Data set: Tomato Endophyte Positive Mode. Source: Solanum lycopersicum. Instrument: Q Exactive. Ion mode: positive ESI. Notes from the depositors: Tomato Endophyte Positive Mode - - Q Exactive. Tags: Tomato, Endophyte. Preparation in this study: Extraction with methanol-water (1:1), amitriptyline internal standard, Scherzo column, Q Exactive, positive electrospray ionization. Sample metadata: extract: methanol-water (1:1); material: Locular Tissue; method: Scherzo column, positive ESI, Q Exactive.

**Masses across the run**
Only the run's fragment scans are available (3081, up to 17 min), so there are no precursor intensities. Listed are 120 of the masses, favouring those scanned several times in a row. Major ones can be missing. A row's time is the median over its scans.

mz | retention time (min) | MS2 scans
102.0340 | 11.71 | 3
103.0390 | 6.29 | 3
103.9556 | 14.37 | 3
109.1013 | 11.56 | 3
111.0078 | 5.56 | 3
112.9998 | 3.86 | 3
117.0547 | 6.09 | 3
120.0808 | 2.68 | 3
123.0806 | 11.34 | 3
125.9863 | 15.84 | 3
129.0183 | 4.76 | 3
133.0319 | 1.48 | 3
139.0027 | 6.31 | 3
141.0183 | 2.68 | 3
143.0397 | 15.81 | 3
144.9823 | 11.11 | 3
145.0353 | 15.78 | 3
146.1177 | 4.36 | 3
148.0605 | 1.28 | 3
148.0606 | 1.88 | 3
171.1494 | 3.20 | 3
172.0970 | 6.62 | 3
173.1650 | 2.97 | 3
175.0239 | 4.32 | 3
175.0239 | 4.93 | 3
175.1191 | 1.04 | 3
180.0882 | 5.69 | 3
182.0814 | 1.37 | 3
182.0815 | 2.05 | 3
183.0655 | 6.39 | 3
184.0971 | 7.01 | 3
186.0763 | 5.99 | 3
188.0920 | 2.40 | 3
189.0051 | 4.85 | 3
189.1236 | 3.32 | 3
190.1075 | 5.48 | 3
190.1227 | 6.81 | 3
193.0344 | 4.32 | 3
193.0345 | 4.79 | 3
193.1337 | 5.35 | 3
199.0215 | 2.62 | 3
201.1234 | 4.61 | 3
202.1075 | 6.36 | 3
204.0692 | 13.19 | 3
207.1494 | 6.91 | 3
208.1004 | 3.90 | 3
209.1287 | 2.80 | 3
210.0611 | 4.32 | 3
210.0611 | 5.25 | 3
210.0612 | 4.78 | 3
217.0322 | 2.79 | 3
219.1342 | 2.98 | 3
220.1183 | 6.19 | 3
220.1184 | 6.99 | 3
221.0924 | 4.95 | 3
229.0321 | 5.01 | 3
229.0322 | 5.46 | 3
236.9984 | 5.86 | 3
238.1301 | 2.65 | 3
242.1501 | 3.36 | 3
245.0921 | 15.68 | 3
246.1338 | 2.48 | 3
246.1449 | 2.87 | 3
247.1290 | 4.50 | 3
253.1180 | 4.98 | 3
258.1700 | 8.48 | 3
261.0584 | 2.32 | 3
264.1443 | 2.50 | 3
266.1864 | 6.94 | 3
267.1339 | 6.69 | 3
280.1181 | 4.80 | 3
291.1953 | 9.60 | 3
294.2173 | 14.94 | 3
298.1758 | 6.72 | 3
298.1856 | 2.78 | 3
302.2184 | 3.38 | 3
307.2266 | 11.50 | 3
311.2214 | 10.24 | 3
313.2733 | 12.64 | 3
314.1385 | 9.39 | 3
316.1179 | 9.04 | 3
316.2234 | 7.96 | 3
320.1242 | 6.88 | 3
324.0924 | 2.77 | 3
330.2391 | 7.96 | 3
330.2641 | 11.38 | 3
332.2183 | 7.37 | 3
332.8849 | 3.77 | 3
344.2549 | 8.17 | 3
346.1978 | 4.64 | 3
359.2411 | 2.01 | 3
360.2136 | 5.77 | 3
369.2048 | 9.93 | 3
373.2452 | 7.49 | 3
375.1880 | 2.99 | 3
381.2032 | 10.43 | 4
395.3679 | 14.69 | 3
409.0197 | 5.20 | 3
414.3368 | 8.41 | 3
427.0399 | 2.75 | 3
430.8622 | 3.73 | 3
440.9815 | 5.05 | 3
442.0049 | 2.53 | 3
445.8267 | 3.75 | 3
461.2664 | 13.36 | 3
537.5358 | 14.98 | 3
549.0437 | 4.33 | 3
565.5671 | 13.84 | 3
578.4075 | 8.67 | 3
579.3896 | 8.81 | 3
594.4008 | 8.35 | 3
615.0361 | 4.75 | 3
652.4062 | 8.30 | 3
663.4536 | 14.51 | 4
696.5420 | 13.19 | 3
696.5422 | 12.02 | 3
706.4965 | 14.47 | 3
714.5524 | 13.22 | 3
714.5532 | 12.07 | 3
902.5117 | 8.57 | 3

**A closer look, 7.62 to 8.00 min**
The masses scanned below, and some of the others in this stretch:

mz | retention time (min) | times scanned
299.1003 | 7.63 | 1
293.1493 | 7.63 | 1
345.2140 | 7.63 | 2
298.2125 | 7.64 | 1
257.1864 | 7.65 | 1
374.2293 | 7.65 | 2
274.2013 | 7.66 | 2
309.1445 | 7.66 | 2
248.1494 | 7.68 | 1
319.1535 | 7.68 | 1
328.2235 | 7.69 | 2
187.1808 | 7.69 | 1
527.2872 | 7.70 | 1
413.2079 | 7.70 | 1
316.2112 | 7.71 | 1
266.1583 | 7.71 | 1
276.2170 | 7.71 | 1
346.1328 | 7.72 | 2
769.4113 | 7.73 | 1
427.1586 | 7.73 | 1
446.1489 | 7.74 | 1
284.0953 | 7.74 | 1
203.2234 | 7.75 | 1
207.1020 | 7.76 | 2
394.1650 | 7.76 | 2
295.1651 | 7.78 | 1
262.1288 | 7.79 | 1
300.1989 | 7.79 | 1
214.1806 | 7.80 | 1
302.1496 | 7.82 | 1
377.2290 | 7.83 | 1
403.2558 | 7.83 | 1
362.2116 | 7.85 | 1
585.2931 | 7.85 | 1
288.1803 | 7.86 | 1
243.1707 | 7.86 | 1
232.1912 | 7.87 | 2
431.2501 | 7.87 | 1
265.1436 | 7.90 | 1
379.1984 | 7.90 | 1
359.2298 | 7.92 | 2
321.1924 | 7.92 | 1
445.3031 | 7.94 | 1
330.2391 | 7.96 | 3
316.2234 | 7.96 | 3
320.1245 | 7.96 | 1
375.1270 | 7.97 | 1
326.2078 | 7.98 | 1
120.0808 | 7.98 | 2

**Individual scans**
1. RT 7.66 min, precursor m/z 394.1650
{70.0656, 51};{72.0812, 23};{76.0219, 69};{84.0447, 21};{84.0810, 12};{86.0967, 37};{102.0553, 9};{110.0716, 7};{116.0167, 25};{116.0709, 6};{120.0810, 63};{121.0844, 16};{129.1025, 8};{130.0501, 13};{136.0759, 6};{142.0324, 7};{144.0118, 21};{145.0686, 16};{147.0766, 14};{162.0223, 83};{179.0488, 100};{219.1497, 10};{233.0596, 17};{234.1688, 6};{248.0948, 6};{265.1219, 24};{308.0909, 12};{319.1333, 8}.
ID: C15H28N3O7S+; most likely C15H27N3O7S as [M+H]+. No structure assigned. Likely class: Carboxylic acids and derivatives.
Assigned peaks: 319.1333 C13H23N2O5S+; 308.0909 C10H18N3O6S+; 265.1219 C10H21N2O4S+; 248.0948 C10H18NO4S+; 233.0596 C8H13N2O4S+; 219.1497 C13H19N2O+; 162.0223 C5H8NO3S+; 147.0766 C5H11N2O3+; 145.0686 C7H13OS+; 144.0118 C5H6NO2S+; 142.0324 C6H8NOS+; 136.0759 C8H10NO+; 130.0501 C5H8NO3+; 129.1025 C6H13N2O+; 120.0810 C8H10N+; 116.0709 C5H10NO2+; 116.0167 C4H6NOS+; 110.0716 C5H8N3+; 102.0553 C4H8NO2+; 86.0967 C5H12N+; 84.0810 C5H10N+; 84.0447 C4H6NO+; 76.0219 C2H6NS+; 72.0812 C4H10N+; 70.0656 C4H8N+
Ranked candidates for C15H27N3O7S [M+H]+: CC(C)(CCO)SCC(NC(=O)CCC(N)C(=O)O)C(=O)NCC(=O)O (0.14); not listed (0.86)

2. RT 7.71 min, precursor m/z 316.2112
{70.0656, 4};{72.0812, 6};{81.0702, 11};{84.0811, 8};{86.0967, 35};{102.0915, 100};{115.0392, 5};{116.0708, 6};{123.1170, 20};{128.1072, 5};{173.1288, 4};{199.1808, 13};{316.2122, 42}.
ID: [M+H]+ of C16H29NO5; a weak lead is COC(=O)CCC(=O)OCCN1C(C)(C)CC(O)CC1(C)C or something close to it. A better scan would help confirm this.
Assigned peaks: 316.2122 C16H30NO5+ precursor; 128.1072 C7H14NO+; 123.1170 C9H15+; 116.0708 C5H10NO2+; 115.0392 C5H7O3+; 102.0915 C5H12NO+; 86.0967 C5H12N+; 84.0811 C5H10N+; 81.0702 C6H9+; 72.0812 C4H10N+; 70.0656 C4H8N+
Ranked candidates for C16H29NO5 [M+H]+: COC(=O)CCC(=O)OCCN1C(C)(C)CC(O)CC1(C)C (0.26); C=C(CC(=O)OC)OOCCN1C(C)(C)CC(O)CC1(C)C (0.05); COC(=O)CCC(=O)OCCN1C(C)(C)CCC(O)C1(C)C (0.04); COC(=O)CCC(=O)OC1CC(C)(C)N(CCO)C(C)(C)C1 (in silico) (0.03); not listed (0.62)

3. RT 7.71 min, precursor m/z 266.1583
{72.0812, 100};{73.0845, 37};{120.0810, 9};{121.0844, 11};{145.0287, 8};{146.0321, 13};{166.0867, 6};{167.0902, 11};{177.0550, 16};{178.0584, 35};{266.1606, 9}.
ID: [M+H]+ of C14H20N2O3; a weak lead is Valylphenylalanine, CC(C)C(N)C(=O)NC(Cc1ccccc1)C(=O)O or something close to it. Likely class: Carboxylic acids and derivatives. What was isolated is the M+1 isotope of that ion.

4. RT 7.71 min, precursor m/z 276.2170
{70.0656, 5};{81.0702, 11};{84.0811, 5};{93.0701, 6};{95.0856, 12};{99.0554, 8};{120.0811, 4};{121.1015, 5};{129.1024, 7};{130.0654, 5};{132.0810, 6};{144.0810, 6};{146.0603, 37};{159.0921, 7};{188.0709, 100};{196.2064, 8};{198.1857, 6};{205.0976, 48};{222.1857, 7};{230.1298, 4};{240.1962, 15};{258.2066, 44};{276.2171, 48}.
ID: C14H30NO4+; most likely C14H29NO4 as [M+H]+. No structure assigned.

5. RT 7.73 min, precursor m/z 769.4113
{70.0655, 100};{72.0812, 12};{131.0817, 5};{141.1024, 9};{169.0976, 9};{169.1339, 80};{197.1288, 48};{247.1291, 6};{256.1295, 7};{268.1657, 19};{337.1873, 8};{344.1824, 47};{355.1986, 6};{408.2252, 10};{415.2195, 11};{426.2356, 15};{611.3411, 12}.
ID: C34H57N8O12+; most likely C34H56N8O12 as [M+H]+. No structure assigned.
Assigned peaks: 268.1657 C13H22N3O3+; 256.1295 C11H18N3O4+; 247.1291 C10H19N2O5+; 197.1288 C10H17N2O2+; 169.1339 C9H17N2O+; 169.0976 C8H13N2O2+; 141.1024 C7H13N2O+; 131.0817 C5H11N2O2+; 72.0812 C4H10N+; 70.0655 C4H8N+

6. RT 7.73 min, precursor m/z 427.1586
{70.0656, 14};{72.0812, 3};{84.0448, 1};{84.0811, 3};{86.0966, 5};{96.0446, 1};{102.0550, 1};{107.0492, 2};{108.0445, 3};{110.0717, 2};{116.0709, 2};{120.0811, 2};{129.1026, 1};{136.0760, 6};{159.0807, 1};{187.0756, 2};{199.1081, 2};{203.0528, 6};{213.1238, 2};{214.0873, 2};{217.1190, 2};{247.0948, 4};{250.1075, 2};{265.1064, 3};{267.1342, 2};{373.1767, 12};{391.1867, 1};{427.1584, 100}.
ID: Losses from the precursor: C6H10O5 to 265.1064, C6H12O6 to 247.0948. Small ions: 136.0760 C8H10NO+, 129.1026 C6H13N2O+, 120.0811 C8H10N+, 116.0709 C5H10NO2+, 110.0717 C5H8N3+, 108.0445 C6H6NO+, 107.0492 C7H7O+, 102.0550 C4H8NO2+, 96.0446 C5H6NO+, 86.0966 C5H12N+, 84.0811 C5H10N+, 84.0448 C4H6NO+, 72.0812 C4H10N+, 70.0656 C4H8N+. Commonly read as 136.0760 (tyrosine immonium), 120.0811 (phenylalanine immonium), 110.0717 (histidine immonium), though other structures fit.

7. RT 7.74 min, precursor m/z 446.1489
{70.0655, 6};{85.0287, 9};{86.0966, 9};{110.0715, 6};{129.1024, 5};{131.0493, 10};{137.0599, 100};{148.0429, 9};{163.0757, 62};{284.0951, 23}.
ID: Losses from the precursor: C6H10O5 to 284.0951. Small ions: 110.0715 C5H8N3+, 86.0966 C5H12N+, 85.0287 C4H5O2+, 70.0655 C4H8N+.

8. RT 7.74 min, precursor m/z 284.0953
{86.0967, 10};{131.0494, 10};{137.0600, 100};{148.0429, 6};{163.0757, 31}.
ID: [M+H]+ of C13H17NO4S; a weak lead is COc1cc(C=CCNC(CS)C(=O)O)ccc1O or something close to it. Likely class: Carboxylic acids and derivatives.
Assigned peaks: 163.0757 C10H11O2+; 148.0429 C5H10NO2S+; 137.0600 C8H9O2+; 131.0494 C9H7O+; 86.0967 C5H12N+
Ranked candidates for C13H17NO4S [M+H]+: COc1cc(C=CCNC(CS)C(=O)O)ccc1O (0.25); not listed (0.75)

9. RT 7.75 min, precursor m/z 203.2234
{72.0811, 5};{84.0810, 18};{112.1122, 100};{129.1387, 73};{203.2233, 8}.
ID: Spermine, NCCCNCCCCNCCCN; C10H26N4, [M+H]+. No standard was run. Some main peaks are unassigned, so the spectrum may be mixed.

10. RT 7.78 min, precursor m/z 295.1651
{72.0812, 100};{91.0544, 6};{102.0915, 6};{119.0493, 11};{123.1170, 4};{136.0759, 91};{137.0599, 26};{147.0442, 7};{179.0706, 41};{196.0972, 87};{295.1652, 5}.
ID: [M+H]+ of C15H22N2O4; a weak lead is COC(=O)C(Cc1ccc(O)cc1)NC(=O)C(N)C(C)C or something close to it. Likely class: Carboxylic acids and derivatives.
Assigned peaks: 295.1652 C15H23N2O4+ precursor; 196.0972 C10H14NO3+; 179.0706 C10H11O3+; 147.0442 C9H7O2+; 137.0599 C8H9O2+; 136.0759 C8H10NO+; 123.1170 C9H15+; 119.0493 C8H7O+; 102.0915 C5H12NO+; 91.0544 C7H7+; 72.0812 C4H10N+

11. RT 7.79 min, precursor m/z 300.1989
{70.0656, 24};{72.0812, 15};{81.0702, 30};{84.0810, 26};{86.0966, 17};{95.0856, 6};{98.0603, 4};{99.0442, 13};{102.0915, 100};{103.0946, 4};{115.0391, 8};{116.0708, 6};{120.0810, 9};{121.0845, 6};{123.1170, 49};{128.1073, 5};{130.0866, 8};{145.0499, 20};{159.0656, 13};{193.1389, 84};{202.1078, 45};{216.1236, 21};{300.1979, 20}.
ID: Small ions: 130.0866 C6H12NO2+, 128.1073 C7H14NO+, 123.1170 C9H15+, 116.0708 C5H10NO2+, 102.0915 C5H12NO+, 99.0442 C5H7O2+, 95.0856 C7H11+, 86.0966 C5H12N+, 84.0810 C5H10N+, 81.0702 C6H9+, 72.0812 C4H10N+, 70.0656 C4H8N+. Commonly read as 86.0966 (leucine or isoleucine immonium), 84.0810 (lysine or pipecolate immonium), 70.0656 (proline immonium), though other structures fit.

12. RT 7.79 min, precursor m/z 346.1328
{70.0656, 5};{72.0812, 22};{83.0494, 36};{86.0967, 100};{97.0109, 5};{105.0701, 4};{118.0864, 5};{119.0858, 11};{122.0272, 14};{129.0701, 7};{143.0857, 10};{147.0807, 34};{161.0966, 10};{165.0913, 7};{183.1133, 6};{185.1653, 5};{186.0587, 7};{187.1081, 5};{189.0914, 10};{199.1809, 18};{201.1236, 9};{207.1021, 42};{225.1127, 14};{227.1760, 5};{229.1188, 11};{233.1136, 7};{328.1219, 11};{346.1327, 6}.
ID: C15H24NO6S+; most likely C15H23NO6S as [M+H]+. No structure assigned. A better scan would help confirm this.
Assigned peaks: 346.1327 C15H24NO6S+ precursor; 328.1219 C15H22NO5S+; 225.1127 C12H17O4+; 207.1021 C12H15O3+; 189.0914 C12H13O2+; 186.0587 C8H12NO2S+; 165.0913 C10H13O2+; 161.0966 C11H13O+; 147.0807 C10H11O+; 143.0857 C11H11+; 129.0701 C10H9+; 122.0272 C3H8NO2S+; 119.0858 C9H11+; 118.0864 C5H12NO2+; 105.0701 C8H9+; 97.0109 C5H5S+; 86.0967 C5H12N+; 83.0494 C5H7O+; 72.0812 C4H10N+; 70.0656 C4H8N+

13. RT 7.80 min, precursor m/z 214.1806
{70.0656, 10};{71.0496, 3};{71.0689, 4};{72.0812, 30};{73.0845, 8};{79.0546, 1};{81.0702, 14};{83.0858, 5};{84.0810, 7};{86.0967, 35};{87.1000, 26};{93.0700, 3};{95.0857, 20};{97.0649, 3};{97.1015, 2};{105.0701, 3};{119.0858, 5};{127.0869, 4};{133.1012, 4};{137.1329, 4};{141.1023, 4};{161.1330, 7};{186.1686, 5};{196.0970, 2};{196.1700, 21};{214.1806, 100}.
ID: Composition C12H24NO2+; not identified further.
Assigned peaks: 214.1806 C12H24NO2+ precursor; 196.1700 C12H22NO+; 161.1330 C12H17+; 137.1329 C10H17+; 133.1012 C10H13+; 119.0858 C9H11+; 105.0701 C8H9+; 97.1015 C7H13+; 97.0649 C6H9O+; 95.0857 C7H11+; 93.0700 C7H9+; 86.0967 C5H12N+; 84.0810 C5H10N+; 83.0858 C6H11+; 81.0702 C6H9+; 79.0546 C6H7+; 72.0812 C4H10N+; 71.0496 C4H7O+; 70.0656 C4H8N+
Ranked candidates for C12H23NO2 [M+H]+: NCCCCCC=CCCCCC(=O)O (in silico) (0.13); not listed (0.87)

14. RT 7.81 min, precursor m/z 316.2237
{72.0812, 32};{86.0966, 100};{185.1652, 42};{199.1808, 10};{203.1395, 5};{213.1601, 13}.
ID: C15H30N3O4+; most likely C15H29N3O4 as [M+H]+. No structure assigned. Likely class: Polypeptides.
Assigned peaks: 213.1601 C11H21N2O2+; 203.1395 C9H19N2O3+; 199.1808 C11H23N2O+; 185.1652 C10H21N2O+; 86.0966 C5H12N+; 72.0812 C4H10N+

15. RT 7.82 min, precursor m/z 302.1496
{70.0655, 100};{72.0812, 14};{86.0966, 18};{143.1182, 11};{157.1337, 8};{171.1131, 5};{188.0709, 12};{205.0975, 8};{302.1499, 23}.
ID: Likely prolyltryptophan, O=C(O)C(Cc1c[nH]c2ccccc12)NC(=O)C1CCCN1 or a close isomer (C16H19N3O3, [M+H]+). Likely class: Carboxylic acids and derivatives.
Assigned peaks: 302.1499 C16H20N3O3+ precursor; 205.0975 C11H13N2O2+; 188.0709 C11H10NO2+; 171.1131 C8H15N2O2+; 143.1182 C7H15N2O+; 86.0966 C5H12N+; 72.0812 C4H10N+; 70.0655 C4H8N+

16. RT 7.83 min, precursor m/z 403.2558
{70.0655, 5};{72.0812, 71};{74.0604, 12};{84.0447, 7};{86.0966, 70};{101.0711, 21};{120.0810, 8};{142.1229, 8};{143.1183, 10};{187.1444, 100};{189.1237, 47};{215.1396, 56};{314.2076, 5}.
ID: C18H35N4O6+; most likely C18H34N4O6 as [M+H]+. No structure assigned.
Assigned peaks: 314.2076 C15H28N3O4+; 215.1396 C10H19N2O3+; 189.1237 C8H17N2O3+; 187.1444 C9H19N2O2+; 143.1183 C7H15N2O+; 142.1229 C8H16NO+; 120.0810 C8H10N+; 101.0711 C4H9N2O+; 86.0966 C5H12N+; 84.0447 C4H6NO+; 74.0604 C3H8NO+; 72.0812 C4H10N+; 70.0655 C4H8N+

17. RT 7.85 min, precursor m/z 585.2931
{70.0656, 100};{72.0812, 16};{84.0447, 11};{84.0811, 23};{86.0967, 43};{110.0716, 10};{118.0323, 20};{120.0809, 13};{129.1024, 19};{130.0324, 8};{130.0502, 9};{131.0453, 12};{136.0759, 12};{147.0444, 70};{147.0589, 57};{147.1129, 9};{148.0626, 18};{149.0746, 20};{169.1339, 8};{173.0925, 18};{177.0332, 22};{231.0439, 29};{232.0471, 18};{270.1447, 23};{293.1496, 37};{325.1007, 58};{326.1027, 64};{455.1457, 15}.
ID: Small ions: 173.0925 C7H13N2O3+, 169.1339 C9H17N2O+, 147.1129 C6H15N2O2+, 136.0759 C8H10NO+, 130.0502 C5H8NO3+, 129.1024 C6H13N2O+, 120.0809 C8H10N+, 110.0716 C5H8N3+, 86.0967 C5H12N+, 84.0811 C5H10N+, 84.0447 C4H6NO+, 72.0812 C4H10N+, 70.0656 C4H8N+. Commonly read as 86.0967 (leucine or isoleucine immonium), 84.0811 (lysine or pipecolate immonium), 70.0656 (proline immonium), though other structures fit.

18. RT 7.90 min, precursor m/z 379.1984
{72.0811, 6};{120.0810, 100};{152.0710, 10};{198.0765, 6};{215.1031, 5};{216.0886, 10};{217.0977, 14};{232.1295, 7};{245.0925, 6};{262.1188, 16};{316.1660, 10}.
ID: Likely Phe-Asn-Val, CC(C)C(NC(=O)C(CC(N)=O)NC(=O)C(N)Cc1ccccc1)C(=O)O or a close isomer (C18H26N4O5, [M+H]+). Likely class: Polypeptides.
Assigned peaks: 316.1660 C17H22N3O3+; 262.1188 C13H16N3O3+; 245.0925 C13H13N2O3+; 232.1295 C9H18N3O4+; 217.0977 C12H13N2O2+; 215.1031 C9H15N2O4+; 198.0765 C9H12NO4+; 152.0710 C8H10NO2+; 120.0810 C8H10N+; 72.0811 C4H10N+

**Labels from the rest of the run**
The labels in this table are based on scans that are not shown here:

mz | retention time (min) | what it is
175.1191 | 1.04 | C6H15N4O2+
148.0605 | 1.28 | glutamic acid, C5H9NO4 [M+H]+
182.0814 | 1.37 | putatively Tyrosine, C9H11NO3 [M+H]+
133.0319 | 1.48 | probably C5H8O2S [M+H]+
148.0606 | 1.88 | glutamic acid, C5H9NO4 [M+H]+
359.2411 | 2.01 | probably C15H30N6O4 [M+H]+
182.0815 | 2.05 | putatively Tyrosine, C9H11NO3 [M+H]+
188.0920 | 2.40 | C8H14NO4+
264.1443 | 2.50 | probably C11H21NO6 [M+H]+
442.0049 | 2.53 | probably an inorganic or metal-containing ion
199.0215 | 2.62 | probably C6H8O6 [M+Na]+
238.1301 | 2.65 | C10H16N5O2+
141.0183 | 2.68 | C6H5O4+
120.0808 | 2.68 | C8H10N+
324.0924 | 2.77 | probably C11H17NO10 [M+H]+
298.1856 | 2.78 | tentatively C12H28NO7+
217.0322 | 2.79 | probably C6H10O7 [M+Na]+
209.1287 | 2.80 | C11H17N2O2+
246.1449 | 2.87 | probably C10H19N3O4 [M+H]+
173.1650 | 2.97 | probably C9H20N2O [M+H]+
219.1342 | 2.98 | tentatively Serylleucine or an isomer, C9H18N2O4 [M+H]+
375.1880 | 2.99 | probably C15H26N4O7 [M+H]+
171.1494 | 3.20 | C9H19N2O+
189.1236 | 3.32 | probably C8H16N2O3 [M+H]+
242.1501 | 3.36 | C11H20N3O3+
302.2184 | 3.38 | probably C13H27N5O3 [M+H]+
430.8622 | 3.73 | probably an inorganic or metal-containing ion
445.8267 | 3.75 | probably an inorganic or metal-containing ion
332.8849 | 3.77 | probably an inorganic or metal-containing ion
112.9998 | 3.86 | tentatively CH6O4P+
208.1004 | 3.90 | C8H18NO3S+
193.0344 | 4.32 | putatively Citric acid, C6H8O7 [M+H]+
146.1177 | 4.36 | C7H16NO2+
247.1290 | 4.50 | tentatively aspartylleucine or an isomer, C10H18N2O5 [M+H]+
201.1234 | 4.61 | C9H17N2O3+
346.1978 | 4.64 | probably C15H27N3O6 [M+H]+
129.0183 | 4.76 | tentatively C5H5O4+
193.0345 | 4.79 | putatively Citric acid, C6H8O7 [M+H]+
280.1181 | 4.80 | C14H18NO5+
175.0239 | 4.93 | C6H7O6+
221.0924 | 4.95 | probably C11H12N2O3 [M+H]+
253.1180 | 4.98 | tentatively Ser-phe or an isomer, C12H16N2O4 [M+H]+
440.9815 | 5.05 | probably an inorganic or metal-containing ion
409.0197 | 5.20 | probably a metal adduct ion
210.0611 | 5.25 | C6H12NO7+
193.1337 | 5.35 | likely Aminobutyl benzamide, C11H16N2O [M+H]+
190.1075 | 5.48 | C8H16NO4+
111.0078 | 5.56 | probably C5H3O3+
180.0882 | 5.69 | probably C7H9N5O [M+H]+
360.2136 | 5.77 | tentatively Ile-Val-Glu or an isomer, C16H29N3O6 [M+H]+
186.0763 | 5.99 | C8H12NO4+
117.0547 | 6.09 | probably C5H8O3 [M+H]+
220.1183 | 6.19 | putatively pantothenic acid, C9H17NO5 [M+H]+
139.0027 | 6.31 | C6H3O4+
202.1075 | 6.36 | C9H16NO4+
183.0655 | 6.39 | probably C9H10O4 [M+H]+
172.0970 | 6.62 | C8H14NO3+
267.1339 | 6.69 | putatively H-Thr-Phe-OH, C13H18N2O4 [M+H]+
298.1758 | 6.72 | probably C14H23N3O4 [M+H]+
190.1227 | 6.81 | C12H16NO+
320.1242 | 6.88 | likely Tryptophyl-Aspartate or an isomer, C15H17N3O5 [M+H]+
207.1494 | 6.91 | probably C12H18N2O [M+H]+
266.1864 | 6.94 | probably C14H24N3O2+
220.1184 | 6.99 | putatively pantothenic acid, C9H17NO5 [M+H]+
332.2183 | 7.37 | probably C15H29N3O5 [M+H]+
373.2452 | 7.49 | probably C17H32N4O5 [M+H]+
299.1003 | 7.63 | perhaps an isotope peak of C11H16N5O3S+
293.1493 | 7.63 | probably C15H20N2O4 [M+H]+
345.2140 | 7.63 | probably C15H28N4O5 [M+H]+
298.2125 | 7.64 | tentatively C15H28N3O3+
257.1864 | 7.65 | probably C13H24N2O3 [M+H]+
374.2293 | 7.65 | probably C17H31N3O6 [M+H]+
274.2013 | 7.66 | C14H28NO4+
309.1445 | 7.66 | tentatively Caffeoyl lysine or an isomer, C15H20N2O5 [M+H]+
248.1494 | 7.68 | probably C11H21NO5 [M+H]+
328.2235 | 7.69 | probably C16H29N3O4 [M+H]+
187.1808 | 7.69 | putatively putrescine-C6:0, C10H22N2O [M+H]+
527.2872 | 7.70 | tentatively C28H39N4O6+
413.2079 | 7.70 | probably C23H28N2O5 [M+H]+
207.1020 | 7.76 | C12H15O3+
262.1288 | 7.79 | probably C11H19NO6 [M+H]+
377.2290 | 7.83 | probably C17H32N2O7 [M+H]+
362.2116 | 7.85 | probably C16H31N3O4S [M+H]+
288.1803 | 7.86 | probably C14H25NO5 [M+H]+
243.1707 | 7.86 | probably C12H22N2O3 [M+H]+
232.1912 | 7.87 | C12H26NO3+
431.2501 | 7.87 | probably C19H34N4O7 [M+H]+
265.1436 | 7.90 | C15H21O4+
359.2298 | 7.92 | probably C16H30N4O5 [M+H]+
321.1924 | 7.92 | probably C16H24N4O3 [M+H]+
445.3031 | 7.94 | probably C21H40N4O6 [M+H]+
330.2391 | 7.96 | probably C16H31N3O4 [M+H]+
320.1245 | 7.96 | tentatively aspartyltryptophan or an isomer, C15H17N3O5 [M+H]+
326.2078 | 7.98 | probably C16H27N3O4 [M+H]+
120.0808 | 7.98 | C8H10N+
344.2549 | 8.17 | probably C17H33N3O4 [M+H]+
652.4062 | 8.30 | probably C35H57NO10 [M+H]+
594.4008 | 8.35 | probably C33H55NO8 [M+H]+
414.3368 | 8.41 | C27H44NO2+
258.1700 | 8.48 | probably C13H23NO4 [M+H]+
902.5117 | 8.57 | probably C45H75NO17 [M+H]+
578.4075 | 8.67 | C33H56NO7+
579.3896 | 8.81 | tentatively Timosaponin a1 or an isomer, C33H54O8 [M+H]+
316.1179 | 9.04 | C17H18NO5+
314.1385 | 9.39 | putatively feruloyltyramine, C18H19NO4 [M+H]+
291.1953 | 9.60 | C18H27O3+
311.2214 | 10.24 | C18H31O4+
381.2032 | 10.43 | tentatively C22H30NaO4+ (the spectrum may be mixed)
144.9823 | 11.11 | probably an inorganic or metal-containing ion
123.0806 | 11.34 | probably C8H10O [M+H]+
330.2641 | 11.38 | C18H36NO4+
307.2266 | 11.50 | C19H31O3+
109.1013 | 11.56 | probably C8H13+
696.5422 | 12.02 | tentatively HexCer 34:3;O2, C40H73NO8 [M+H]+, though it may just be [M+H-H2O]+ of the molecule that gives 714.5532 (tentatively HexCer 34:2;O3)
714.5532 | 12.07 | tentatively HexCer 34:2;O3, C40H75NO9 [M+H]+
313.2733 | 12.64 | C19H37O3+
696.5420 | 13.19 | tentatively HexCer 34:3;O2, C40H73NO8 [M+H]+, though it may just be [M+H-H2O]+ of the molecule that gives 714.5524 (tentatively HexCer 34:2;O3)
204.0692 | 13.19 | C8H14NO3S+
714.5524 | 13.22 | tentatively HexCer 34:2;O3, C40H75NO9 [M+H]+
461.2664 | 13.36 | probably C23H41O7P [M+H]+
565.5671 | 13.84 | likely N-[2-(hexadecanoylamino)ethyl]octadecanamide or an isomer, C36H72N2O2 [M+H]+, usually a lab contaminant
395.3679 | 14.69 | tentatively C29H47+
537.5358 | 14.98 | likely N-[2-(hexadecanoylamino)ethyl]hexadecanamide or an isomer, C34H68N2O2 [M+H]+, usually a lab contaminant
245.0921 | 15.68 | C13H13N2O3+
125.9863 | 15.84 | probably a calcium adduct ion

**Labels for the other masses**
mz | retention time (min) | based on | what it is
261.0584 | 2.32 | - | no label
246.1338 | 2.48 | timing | probably [M+H-H2O]+ of the molecule that gives 264.1443 (C11H21NO6)
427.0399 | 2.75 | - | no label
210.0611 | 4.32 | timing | probably [M+NH4]+ of the molecule that gives 193.0344 (putatively Citric acid)
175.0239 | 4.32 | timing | probably [M+H-H2O]+ of the molecule that gives 193.0344 (putatively Citric acid)
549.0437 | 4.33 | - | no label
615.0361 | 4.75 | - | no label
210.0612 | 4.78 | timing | probably [M+NH4]+ of the molecule that gives 193.0345 (putatively Citric acid)
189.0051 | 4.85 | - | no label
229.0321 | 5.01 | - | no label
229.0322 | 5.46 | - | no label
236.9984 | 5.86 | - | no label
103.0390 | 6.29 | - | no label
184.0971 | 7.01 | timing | probably [M+H-2H2O]+ of the molecule that gives 220.1184 (putatively pantothenic acid)
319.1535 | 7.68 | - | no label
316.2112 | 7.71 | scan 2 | tentatively COC(=O)CCC(=O)OCCN1C(C)(C)CC(O)CC1(C)C or an isomer, C16H29NO5 [M+H]+, usually a lab contaminant
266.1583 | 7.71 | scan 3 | perhaps an isotope peak of C14H21N2O3+
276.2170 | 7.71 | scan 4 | probably C14H29NO4 [M+H]+
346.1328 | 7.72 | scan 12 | probably C15H23NO6S [M+H]+
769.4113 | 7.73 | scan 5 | probably C34H56N8O12 [M+H]+
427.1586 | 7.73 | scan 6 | no label
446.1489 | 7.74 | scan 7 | no label
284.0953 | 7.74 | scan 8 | tentatively COc1cc(C=CCNC(CS)C(=O)O)ccc1O or an isomer, C13H17NO4S [M+H]+
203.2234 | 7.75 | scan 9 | likely Spermine, C10H26N4 [M+H]+ (the spectrum may be mixed)
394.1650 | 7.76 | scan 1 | probably C15H27N3O7S [M+H]+
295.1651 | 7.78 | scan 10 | tentatively COC(=O)C(Cc1ccc(O)cc1)NC(=O)C(N)C(C)C or an isomer, C15H22N2O4 [M+H]+
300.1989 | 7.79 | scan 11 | no label
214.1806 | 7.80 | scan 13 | C12H24NO2+
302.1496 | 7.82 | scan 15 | likely prolyltryptophan or an isomer, C16H19N3O3 [M+H]+
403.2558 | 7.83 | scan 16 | probably C18H34N4O6 [M+H]+
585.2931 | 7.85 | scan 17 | no label
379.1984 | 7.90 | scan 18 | likely Phe-Asn-Val or an isomer, C18H26N4O5 [M+H]+
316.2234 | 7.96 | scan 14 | probably C15H29N3O4 [M+H]+
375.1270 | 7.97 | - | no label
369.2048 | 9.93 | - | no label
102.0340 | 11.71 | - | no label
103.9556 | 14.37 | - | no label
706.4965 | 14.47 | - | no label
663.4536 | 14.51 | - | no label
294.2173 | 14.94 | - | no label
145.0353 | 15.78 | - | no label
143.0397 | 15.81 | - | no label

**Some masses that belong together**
- At 2.50 min, 2 masses probably come from one molecule, C11H21NO6: 264.1443 [M+H]+ and 246.1338 [M+H-H2O]+.
- At 4.32 min, 3 masses probably come from one molecule, putatively Citric acid (C6H8O7): 193.0344 [M+H]+, 210.0611 [M+NH4]+ and 175.0239 [M+H-H2O]+.
- At 4.79 min, 2 masses probably come from one molecule, putatively Citric acid (C6H8O7): 193.0345 [M+H]+ and 210.0612 [M+NH4]+.
- At 6.99 min, 2 masses probably come from one molecule, putatively pantothenic acid (C9H17NO5): 220.1184 [M+H]+ and 184.0971 [M+H-2H2O]+.